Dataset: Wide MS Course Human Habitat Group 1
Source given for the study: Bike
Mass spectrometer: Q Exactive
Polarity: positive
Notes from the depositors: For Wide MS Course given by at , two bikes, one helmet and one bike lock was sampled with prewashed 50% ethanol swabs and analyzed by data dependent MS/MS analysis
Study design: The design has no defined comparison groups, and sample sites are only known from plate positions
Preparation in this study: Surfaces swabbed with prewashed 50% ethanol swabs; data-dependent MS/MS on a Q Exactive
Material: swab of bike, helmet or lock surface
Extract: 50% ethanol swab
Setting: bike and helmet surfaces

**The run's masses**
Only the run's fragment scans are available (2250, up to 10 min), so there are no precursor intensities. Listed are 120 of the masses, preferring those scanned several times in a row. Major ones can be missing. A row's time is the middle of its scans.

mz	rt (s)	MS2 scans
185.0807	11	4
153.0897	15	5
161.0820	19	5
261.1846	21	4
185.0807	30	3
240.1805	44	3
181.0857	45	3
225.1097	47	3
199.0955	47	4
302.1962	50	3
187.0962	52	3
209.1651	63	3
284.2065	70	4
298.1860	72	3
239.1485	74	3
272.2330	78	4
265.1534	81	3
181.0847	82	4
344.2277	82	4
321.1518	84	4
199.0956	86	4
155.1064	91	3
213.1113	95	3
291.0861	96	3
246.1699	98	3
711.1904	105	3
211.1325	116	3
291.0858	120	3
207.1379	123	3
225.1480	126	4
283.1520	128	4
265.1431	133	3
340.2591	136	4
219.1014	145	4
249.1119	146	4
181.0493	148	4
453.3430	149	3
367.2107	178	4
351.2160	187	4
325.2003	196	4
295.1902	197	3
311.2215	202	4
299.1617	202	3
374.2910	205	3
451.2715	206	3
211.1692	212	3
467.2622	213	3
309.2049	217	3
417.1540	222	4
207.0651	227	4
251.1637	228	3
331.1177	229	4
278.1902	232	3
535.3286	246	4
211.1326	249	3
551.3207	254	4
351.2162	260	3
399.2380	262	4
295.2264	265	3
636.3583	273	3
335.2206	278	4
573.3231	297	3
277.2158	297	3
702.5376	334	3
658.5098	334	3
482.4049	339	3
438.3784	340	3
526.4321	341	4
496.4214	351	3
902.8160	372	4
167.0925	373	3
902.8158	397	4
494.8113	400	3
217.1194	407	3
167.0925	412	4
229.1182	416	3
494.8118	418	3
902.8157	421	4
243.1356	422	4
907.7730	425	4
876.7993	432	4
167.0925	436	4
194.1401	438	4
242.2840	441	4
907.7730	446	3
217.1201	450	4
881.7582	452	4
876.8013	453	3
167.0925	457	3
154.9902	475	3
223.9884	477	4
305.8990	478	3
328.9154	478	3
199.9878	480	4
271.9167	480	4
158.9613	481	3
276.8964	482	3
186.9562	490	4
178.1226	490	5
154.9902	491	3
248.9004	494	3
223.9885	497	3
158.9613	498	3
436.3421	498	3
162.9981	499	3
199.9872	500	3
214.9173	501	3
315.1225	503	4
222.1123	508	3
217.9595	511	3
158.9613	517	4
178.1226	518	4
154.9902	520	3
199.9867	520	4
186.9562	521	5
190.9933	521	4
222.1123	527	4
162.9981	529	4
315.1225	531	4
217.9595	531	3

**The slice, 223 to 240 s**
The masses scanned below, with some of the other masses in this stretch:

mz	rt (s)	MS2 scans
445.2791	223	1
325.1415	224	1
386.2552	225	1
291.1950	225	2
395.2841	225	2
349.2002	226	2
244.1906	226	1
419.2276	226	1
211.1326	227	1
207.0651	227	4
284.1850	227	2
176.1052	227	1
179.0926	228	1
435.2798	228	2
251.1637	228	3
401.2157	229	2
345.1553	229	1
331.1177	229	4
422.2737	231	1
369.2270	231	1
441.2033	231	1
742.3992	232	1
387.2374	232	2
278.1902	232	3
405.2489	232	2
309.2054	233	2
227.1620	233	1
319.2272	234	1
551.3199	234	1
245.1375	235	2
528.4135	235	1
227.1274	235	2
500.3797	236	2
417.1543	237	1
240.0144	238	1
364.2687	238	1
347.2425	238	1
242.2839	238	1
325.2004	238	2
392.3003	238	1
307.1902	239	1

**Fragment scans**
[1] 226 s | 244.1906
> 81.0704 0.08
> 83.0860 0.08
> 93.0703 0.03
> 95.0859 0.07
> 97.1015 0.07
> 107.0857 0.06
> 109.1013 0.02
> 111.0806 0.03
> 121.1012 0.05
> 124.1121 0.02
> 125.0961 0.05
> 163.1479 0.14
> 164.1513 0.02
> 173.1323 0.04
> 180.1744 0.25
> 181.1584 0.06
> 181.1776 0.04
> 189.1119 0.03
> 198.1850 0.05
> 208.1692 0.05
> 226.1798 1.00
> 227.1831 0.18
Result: Ion C13H26NO3+, likely [M+H]+ of C13H25NO3; structure open.
Candidates for C13H25NO3 [M+H]+, with the chance of each:
  13-amino-13-oxotridecanoic acid, NC(=O)CCCCCCCCCCCC(=O)O (in silico): 0.21
  none of these: 0.79
Annotated peaks:
  226.1798 C13H24NO2+
  208.1692 C13H22NO+
  198.1850 C12H24NO+
  181.1584 C12H21O+
  180.1744 C12H22N+
  173.1323 C13H17+
  163.1479 C12H19+
  125.0961 C8H13O+
  121.1012 C9H13+
  107.0857 C8H11+
  97.1015 C7H13+
  95.0859 C7H11+
  83.0860 C6H11+
  81.0704 C6H9+

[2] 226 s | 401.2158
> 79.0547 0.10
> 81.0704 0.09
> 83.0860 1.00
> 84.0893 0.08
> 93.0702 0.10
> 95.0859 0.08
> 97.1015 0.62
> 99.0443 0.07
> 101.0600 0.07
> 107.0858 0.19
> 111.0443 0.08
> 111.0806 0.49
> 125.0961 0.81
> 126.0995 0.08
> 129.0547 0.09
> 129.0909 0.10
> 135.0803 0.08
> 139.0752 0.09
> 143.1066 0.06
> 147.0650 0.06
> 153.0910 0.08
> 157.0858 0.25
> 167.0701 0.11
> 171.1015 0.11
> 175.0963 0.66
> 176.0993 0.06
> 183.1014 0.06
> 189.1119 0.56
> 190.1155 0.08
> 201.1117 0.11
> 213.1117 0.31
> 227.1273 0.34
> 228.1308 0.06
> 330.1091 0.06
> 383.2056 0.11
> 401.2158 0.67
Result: Tentative composition C20H33O8+.
Annotated peaks:
  401.2158 C20H33O8+ precursor
  383.2056 C20H31O7+
  227.1273 C12H19O4+
  213.1117 C11H17O4+
  201.1117 C10H17O4+
  189.1119 C9H17O4+
  183.1014 C10H15O3+
  175.0963 C8H15O4+
  171.1015 C9H15O3+
  167.0701 C9H11O3+
  157.0858 C8H13O3+
  153.0910 C9H13O2+
  147.0650 C6H11O4+
  143.1066 C8H15O2+
  139.0752 C8H11O2+
  129.0909 C7H13O2+
  129.0547 C6H9O3+
  125.0961 C8H13O+
  111.0806 C7H11O+
  111.0443 C6H7O2+
  107.0858 C8H11+
  101.0600 C5H9O2+
  99.0443 C5H7O2+
  97.1015 C7H13+
  95.0859 C7H11+
  93.0702 C7H9+
  83.0860 C6H11+
  81.0704 C6H9+
  79.0547 C6H7+

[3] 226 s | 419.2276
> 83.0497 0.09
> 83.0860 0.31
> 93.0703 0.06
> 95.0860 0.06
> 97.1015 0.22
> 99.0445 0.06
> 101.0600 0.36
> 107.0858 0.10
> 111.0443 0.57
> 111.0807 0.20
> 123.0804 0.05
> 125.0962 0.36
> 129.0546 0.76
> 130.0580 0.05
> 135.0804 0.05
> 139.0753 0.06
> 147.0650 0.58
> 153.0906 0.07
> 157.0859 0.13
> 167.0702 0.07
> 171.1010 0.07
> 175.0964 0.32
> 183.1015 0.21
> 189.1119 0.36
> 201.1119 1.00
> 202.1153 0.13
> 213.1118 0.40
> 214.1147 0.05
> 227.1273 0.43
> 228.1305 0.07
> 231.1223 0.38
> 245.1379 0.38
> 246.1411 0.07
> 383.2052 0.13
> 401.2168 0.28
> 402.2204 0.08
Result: Tentatively (AA-BD)2 linear, O=C(O)CCCCC(=O)OCCCCOC(=O)CCCCC(=O)OCCCCO or a related isomer (C20H34O9, [M+H]+).
Candidates for C20H34O9 [M+H]+, with the chance of each:
  (AA-BD)2 linear, O=C(O)CCCCC(=O)OCCCCOC(=O)CCCCC(=O)OCCCCO: 0.30
  none of these: 0.70
Annotated peaks:
  401.2168 C20H33O8+
  383.2052 C20H31O7+
  245.1379 C12H21O5+
  231.1223 C11H19O5+
  227.1273 C12H19O4+
  213.1118 C11H17O4+
  201.1119 C10H17O4+
  189.1119 C9H17O4+
  183.1015 C10H15O3+
  175.0964 C8H15O4+
  171.1010 C9H15O3+
  167.0702 C9H11O3+
  157.0859 C8H13O3+
  153.0906 C9H13O2+
  147.0650 C6H11O4+
  139.0753 C8H11O2+
  129.0546 C6H9O3+
  125.0962 C8H13O+
  111.0807 C7H11O+
  111.0443 C6H7O2+
  107.0858 C8H11+
  101.0600 C5H9O2+
  99.0445 C5H7O2+
  97.1015 C7H13+
  95.0860 C7H11+
  93.0703 C7H9+
  83.0860 C6H11+
  83.0497 C5H7O+

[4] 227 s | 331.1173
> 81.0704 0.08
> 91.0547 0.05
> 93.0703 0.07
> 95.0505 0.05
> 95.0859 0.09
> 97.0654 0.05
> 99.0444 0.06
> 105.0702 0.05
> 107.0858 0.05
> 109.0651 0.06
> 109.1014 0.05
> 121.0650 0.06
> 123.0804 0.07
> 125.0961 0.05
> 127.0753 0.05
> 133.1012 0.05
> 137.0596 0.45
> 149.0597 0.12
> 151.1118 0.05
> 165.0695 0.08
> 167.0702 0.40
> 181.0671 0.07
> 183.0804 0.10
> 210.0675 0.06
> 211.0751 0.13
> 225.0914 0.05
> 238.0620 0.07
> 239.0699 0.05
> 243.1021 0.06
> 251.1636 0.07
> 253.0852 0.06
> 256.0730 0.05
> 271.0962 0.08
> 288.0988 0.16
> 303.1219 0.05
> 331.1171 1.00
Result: Ion C18H19O6+, likely [M+H]+ of C18H18O6; structure open.
Annotated peaks:
  331.1171 C18H19O6+ precursor
  303.1219 C17H19O5+
  288.0988 C16H16O5+•
  271.0962 C16H15O4+
  256.0730 C15H12O4+•
  253.0852 C16H13O3+
  243.1021 C15H15O3+
  239.0699 C15H11O3+
  238.0620 C15H10O3+•
  225.0914 C15H13O2+
  211.0751 C14H11O2+
  210.0675 C14H10O2+•
  183.0804 C13H11O+
  167.0702 C9H11O3+
  165.0695 C13H9+
  151.1118 C10H15O+
  149.0597 C9H9O2+
  137.0596 C8H9O2+
  133.1012 C10H13+
  127.0753 C7H11O2+
  125.0961 C8H13O+
  121.0650 C8H9O+
  109.1014 C8H13+
  109.0651 C7H9O+
  107.0858 C8H11+
  105.0702 C8H9+
  99.0444 C5H7O2+
  97.0654 C6H9O+
  95.0859 C7H11+
  93.0703 C7H9+
  91.0547 C7H7+
  81.0704 C6H9+

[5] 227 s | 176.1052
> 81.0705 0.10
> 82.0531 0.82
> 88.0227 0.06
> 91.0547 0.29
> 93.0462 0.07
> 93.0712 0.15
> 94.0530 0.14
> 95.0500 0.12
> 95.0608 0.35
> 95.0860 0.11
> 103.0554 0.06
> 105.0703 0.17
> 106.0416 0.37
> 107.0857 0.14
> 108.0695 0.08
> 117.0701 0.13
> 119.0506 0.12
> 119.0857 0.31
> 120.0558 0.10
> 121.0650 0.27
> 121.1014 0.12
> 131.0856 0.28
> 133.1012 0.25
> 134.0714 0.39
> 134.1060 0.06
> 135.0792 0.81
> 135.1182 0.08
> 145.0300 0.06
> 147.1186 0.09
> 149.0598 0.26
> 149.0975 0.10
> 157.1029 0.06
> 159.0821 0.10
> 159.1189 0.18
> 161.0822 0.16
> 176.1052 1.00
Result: Small ions: 134.0714 C7H8N3+, 133.1012 C10H13+, 131.0856 C10H11+, 121.1014 C9H13+, 121.0650 C8H9O+, 120.0558 C6H6N3+, 119.0857 C9H11+, 117.0701 C9H9+, 107.0857 C8H11+, 95.0860 C7H11+, 95.0500 C6H7O+, 81.0705 C6H9+. No formula scored well. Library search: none.

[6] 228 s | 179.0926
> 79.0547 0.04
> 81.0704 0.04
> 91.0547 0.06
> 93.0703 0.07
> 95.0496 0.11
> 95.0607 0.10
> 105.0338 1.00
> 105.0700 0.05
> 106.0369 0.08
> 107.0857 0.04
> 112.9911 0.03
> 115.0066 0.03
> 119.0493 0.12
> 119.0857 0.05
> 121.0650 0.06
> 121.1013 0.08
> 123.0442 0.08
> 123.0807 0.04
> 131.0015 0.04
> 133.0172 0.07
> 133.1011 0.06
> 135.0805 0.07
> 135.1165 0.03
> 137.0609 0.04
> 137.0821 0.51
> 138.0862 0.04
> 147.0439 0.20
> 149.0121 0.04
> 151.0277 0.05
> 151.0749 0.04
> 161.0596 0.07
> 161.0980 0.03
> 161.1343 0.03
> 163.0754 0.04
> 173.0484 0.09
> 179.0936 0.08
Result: Tentative composition C8H11N4O+. This spectrum alone may not be enough to confirm it.
Annotated peaks:
  179.0936 C8H11N4O+ precursor
  147.0439 C7H5N3O+•
  137.0821 C6H9N4+
  95.0607 C5H7N2+
  95.0496 C6H7O+
  81.0704 C6H9+

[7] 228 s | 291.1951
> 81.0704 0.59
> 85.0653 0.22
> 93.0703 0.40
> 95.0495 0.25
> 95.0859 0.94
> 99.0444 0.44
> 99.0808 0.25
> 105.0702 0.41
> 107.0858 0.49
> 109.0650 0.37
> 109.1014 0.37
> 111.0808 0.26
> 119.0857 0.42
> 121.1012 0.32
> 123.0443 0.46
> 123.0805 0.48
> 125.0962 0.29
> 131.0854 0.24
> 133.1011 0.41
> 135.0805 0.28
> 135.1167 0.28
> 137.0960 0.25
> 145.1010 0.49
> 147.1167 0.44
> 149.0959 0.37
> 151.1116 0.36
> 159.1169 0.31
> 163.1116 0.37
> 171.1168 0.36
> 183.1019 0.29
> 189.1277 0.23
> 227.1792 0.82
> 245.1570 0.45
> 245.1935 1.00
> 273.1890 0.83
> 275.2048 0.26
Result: Losses from the precursor: CH2O2 + H2O to 227.1792. Small ions: 171.1168 C13H15+, 159.1169 C12H15+, 147.1167 C11H15+, 145.1010 C11H13+, 135.1167 C10H15+, 133.1011 C10H13+, 131.0854 C10H11+, 125.0962 C8H13O+, 123.0443 C7H7O2+, 121.1012 C9H13+, 119.0857 C9H11+, 111.0808 C7H11O+, 109.1014 C8H13+, 109.0650 C7H9O+, 107.0858 C8H11+, 105.0702 C8H9+, 99.0808 C6H11O+, 99.0444 C5H7O2+, 95.0859 C7H11+, 95.0495 C6H7O+, 93.0703 C7H9+, 85.0653 C5H9O+, 81.0704 C6H9+. No formula scored well. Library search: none.

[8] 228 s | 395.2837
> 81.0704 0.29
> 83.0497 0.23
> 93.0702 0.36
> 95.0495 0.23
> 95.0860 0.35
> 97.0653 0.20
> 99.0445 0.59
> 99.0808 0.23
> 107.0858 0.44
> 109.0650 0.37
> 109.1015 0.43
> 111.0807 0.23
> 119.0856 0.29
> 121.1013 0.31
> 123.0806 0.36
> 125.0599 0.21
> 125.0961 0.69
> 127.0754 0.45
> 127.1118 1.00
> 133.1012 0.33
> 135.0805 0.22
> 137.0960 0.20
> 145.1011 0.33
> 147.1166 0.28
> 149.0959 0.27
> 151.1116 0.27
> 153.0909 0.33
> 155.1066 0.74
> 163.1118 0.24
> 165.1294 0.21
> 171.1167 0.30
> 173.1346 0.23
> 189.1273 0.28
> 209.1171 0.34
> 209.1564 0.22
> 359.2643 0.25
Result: Losses from the precursor: 2 H2O to 359.2643. Small ions: 171.1167 C13H15+, 163.1118 C11H15O+, 147.1166 C11H15+, 145.1011 C11H13+, 133.1012 C10H13+, 127.1118 C8H15O+, 127.0754 C7H11O2+, 125.0961 C8H13O+, 125.0599 C7H9O2+, 121.1013 C9H13+, 119.0856 C9H11+, 111.0807 C7H11O+, 109.1015 C8H13+, 109.0650 C7H9O+, 107.0858 C8H11+, 99.0808 C6H11O+, 99.0445 C5H7O2+, 97.0653 C6H9O+, 95.0860 C7H11+, 95.0495 C6H7O+, 93.0702 C7H9+, 83.0497 C5H7O+, 81.0704 C6H9+. No formula scored well. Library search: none.

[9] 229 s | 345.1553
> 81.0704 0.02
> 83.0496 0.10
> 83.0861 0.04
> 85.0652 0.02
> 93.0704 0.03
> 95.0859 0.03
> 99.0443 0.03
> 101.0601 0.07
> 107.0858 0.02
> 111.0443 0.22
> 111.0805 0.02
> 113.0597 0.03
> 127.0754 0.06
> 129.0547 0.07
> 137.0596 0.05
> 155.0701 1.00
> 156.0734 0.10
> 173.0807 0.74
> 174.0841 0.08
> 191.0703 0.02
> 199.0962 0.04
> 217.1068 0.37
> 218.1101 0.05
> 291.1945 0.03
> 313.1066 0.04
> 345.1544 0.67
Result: The ion is C16H25O8+.
Annotated peaks:
  345.1544 C16H25O8+ precursor
  217.1068 C10H17O5+
  173.0807 C8H13O4+
  155.0701 C8H11O3+
  137.0596 C8H9O2+
  129.0547 C6H9O3+
  127.0754 C7H11O2+
  111.0443 C6H7O2+
  101.0601 C5H9O2+
  83.0496 C5H7O+

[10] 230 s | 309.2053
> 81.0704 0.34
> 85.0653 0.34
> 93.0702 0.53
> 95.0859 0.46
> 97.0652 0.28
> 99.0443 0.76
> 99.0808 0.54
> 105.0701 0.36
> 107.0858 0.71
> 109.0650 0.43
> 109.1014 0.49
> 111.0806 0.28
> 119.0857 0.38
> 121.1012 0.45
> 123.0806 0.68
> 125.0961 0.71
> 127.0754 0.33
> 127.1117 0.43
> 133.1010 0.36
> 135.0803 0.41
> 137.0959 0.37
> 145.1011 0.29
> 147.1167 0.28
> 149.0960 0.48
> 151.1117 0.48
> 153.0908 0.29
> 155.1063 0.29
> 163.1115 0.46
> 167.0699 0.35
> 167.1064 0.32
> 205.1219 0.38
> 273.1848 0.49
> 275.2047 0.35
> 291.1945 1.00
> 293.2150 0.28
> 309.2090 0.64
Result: Losses from the precursor: H2O to 291.1945, 2 H2O to 273.1848. Small ions: 147.1167 C11H15+, 145.1011 C11H13+, 133.1010 C10H13+, 127.0754 C7H11O2+, 125.0961 C8H13O+, 121.1012 C9H13+, 119.0857 C9H11+, 111.0806 C7H11O+, 109.1014 C8H13+, 109.0650 C7H9O+, 107.0858 C8H11+, 105.0701 C8H9+, 99.0808 C6H11O+, 99.0443 C5H7O2+, 97.0652 C6H9O+, 95.0859 C7H11+, 93.0702 C7H9+, 85.0653 C5H9O+, 81.0704 C6H9+. No formula scored well. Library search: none.

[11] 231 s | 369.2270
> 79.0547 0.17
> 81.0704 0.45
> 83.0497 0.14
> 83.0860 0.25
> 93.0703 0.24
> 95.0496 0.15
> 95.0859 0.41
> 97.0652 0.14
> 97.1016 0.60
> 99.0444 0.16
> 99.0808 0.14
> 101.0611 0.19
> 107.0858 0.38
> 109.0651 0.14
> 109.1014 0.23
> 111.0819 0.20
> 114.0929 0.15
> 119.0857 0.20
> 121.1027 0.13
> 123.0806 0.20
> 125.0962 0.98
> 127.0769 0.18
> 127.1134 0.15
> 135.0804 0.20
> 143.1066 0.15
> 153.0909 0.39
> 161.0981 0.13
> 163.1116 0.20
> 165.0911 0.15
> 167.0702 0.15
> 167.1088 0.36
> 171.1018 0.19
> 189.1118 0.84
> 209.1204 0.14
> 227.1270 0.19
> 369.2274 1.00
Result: The ion is C20H33O6+.
Annotated peaks:
  369.2274 C20H33O6+ precursor
  227.1270 C12H19O4+
  189.1118 C9H17O4+
  171.1018 C9H15O3+
  167.0702 C9H11O3+
  165.0911 C10H13O2+
  163.1116 C11H15O+
  153.0909 C9H13O2+
  143.1066 C8H15O2+
  125.0962 C8H13O+
  119.0857 C9H11+
  109.1014 C8H13+
  109.0651 C7H9O+
  107.0858 C8H11+
  99.0808 C6H11O+
  99.0444 C5H7O2+
  97.1016 C7H13+
  97.0652 C6H9O+
  95.0859 C7H11+
  95.0496 C6H7O+
  93.0703 C7H9+
  83.0860 C6H11+
  83.0497 C5H7O+
  81.0704 C6H9+
  79.0547 C6H7+

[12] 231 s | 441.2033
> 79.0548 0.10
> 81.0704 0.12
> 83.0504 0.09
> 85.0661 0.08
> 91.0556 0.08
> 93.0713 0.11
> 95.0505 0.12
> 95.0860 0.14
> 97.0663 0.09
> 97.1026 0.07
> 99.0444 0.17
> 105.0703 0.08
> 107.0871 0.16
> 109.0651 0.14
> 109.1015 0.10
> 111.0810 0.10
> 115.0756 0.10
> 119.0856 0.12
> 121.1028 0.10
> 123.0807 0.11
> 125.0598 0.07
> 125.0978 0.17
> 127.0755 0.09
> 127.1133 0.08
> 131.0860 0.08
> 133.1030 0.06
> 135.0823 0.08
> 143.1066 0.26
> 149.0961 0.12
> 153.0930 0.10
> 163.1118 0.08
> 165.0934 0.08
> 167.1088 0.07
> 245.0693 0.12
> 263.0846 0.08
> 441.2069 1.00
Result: Small ions: 131.0860 C10H11+, 127.0755 C7H11O2+, 125.0598 C7H9O2+, 119.0856 C9H11+, 115.0756 C6H11O2+, 111.0810 C7H11O+, 109.1015 C8H13+, 109.0651 C7H9O+, 105.0703 C8H9+, 99.0444 C5H7O2+, 95.0860 C7H11+, 81.0704 C6H9+, 79.0548 C6H7+. No formula scored well. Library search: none.

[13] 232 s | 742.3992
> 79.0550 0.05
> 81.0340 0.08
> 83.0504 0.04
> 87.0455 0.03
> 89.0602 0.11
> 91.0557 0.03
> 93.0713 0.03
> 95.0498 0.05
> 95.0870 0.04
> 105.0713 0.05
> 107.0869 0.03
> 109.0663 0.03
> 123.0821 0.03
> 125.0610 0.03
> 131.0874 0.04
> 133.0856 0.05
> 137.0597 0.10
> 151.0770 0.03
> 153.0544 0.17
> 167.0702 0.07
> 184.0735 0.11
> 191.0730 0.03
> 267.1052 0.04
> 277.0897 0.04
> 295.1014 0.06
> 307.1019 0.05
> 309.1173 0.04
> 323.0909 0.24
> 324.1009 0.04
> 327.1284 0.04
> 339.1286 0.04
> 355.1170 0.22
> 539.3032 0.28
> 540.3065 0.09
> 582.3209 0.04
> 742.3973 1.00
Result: Small ions: 95.0498 C6H7O+, 89.0602 C4H9O2+, 81.0340 C5H5O+, 79.0550 C6H7+. Commonly read as 89.0602 (polyethylene glycol unit), though other structures fit. No formula scored well. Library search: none.

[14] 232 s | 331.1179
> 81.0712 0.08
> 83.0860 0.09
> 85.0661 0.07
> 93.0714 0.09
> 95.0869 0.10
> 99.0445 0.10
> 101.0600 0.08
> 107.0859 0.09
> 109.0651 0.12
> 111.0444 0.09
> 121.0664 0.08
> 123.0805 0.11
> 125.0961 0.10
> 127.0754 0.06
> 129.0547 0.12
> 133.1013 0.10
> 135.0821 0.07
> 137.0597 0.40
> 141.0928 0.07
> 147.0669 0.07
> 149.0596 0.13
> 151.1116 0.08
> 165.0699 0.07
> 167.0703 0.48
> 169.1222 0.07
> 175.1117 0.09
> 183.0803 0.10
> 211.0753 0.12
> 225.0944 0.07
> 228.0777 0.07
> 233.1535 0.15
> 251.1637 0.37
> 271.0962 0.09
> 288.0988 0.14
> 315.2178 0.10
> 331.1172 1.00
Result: Tentative composition C18H19O6+. A better scan would help confirm this.
Annotated peaks:
  331.1172 C18H19O6+ precursor
  288.0988 C16H16O5+•
  271.0962 C16H15O4+
  228.0777 C14H12O3+•
  211.0753 C14H11O2+
  183.0803 C13H11O+
  175.1117 C12H15O+
  167.0703 C9H11O3+
  165.0699 C13H9+
  151.1116 C10H15O+
  149.0596 C9H9O2+
  137.0597 C8H9O2+
  133.1013 C10H13+
  129.0547 C6H9O3+
  127.0754 C7H11O2+
  125.0961 C8H13O+
  111.0444 C6H7O2+
  109.0651 C7H9O+
  107.0859 C8H11+
  101.0600 C5H9O2+
  99.0445 C5H7O2+
  83.0860 C6H11+

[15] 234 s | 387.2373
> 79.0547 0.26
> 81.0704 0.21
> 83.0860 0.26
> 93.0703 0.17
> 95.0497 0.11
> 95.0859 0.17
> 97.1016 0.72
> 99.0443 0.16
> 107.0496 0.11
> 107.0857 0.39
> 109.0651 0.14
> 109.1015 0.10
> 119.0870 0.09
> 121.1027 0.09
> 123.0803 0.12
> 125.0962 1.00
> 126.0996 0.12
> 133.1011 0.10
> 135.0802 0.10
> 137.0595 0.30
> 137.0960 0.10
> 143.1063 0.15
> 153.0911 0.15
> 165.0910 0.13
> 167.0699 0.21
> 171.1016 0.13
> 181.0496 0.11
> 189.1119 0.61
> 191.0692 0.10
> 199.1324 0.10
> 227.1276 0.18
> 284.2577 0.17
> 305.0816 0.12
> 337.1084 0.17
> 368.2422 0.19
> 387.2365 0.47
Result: The ion is C20H35O7+.
Annotated peaks:
  387.2365 C20H35O7+ precursor
  227.1276 C12H19O4+
  199.1324 C11H19O3+
  189.1119 C9H17O4+
  181.0496 C9H9O4+
  171.1016 C9H15O3+
  167.0699 C9H11O3+
  165.0910 C10H13O2+
  153.0911 C9H13O2+
  143.1063 C8H15O2+
  137.0960 C9H13O+
  137.0595 C8H9O2+
  133.1011 C10H13+
  125.0962 C8H13O+
  109.1015 C8H13+
  109.0651 C7H9O+
  107.0857 C8H11+
  107.0496 C7H7O+
  99.0443 C5H7O2+
  97.1016 C7H13+
  95.0859 C7H11+
  95.0497 C6H7O+
  93.0703 C7H9+
  83.0860 C6H11+
  81.0704 C6H9+
  79.0547 C6H7+

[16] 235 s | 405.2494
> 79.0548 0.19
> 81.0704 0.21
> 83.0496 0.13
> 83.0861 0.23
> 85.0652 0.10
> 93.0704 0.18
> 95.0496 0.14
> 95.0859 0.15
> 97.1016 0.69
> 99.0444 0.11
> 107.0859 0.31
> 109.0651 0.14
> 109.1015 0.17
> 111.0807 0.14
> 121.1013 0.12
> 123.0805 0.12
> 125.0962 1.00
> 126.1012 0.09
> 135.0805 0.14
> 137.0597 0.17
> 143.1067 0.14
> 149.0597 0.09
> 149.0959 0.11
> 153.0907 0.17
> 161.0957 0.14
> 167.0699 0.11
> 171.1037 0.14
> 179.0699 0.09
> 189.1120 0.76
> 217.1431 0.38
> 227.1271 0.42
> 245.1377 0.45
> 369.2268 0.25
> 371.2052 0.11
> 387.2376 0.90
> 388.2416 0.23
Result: Tentative composition C20H37O8+.
Annotated peaks:
  387.2376 C20H35O7+
  371.2052 C19H31O7+
  369.2268 C20H33O6+
  245.1377 C12H21O5+
  227.1271 C12H19O4+
  217.1431 C11H21O4+
  189.1120 C9H17O4+
  179.0699 C10H11O3+
  167.0699 C9H11O3+
  161.0957 C11H13O+
  153.0907 C9H13O2+
  149.0959 C10H13O+
  149.0597 C9H9O2+
  143.1067 C8H15O2+
  137.0597 C8H9O2+
  125.0962 C8H13O+
  121.1013 C9H13+
  111.0807 C7H11O+
  109.1015 C8H13+
  109.0651 C7H9O+
  107.0859 C8H11+
  99.0444 C5H7O2+
  97.1016 C7H13+
  95.0859 C7H11+
  95.0496 C6H7O+
  93.0704 C7H9+
  85.0652 C5H9O+
  83.0861 C6H11+
  83.0496 C5H7O+
  81.0704 C6H9+
  79.0548 C6H7+

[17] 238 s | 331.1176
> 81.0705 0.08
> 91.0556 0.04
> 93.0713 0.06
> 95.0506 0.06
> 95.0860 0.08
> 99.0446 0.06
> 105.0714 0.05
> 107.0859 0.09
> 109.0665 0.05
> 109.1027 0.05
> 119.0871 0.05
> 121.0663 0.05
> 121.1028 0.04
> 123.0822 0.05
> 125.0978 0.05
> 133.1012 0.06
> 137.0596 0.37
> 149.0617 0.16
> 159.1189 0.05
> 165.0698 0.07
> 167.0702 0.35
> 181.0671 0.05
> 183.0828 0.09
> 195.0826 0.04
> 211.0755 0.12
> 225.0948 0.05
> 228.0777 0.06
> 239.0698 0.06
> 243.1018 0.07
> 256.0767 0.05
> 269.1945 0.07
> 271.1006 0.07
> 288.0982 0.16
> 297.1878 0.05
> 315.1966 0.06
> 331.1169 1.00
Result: Ion C18H19O6+, likely [M+H]+ of C18H18O6; structure open.

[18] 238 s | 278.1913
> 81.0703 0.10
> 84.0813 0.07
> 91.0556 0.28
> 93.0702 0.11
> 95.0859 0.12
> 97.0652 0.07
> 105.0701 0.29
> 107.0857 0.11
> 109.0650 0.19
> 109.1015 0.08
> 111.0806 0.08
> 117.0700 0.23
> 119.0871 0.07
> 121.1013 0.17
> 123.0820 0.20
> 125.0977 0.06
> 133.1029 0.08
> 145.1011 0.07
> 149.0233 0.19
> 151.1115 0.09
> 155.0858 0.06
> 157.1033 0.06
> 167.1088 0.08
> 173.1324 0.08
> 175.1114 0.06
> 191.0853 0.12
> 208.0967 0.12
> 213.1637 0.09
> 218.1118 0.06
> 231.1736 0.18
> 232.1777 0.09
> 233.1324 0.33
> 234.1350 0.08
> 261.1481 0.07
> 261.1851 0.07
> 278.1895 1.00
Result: The ion is C20H24N+. A better scan would help confirm this.

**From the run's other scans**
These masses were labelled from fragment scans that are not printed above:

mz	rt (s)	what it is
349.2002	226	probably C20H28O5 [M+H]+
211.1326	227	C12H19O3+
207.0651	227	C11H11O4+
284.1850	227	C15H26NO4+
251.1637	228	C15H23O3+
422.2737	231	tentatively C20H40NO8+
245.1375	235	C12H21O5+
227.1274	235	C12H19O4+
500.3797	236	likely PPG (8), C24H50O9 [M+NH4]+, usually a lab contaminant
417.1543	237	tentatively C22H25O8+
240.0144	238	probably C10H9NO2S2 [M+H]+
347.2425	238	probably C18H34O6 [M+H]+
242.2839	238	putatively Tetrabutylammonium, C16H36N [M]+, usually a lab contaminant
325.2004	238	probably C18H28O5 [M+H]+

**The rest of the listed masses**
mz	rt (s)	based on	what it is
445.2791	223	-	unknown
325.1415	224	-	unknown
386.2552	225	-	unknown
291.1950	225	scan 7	unknown
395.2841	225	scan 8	unknown
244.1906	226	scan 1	probably C13H25NO3 [M+H]+
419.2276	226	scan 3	tentatively (AA-BD)2 linear or an isomer, C20H34O9 [M+H]+, usually a lab contaminant
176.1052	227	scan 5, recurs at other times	unknown (perhaps background, or a peak's tail)
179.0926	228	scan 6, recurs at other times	tentatively C8H11N4O+ (perhaps background, or a peak's tail)
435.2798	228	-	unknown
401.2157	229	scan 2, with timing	probably [M+H-H2O]+ of the molecule that gives 419.2276 (tentatively (AA-BD)2 linear or an isomer), usually a lab contaminant
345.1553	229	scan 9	C16H25O8+
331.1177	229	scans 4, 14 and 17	probably C18H18O6 [M+H]+
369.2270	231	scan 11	C20H33O6+
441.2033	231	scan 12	unknown
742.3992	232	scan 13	unknown
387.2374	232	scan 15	C20H35O7+
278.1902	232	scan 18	probably C20H24N+
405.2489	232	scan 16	tentatively C20H37O8+
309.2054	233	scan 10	unknown
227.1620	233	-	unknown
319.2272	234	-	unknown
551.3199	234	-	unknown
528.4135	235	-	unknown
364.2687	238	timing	probably [M+NH4]+ of the molecule that gives 347.2425 (C18H34O6)
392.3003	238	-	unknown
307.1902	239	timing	probably [M+H-H2O]+ of the molecule that gives 325.2004 (C18H28O5)

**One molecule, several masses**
- At 226 s, 2 masses probably come from one molecule, tentatively (AA-BD)2 linear or an isomer (C20H34O9), usually a lab contaminant: 419.2276 [M+H]+ and 401.2157 [M+H-H2O]+.
- At 238 s, 2 masses probably come from one molecule, C18H34O6: 347.2425 [M+H]+ and 364.2687 [M+NH4]+.
- At 238 s, 2 masses probably come from one molecule, C18H28O5: 325.2004 [M+H]+ and 307.1902 [M+H-H2O]+.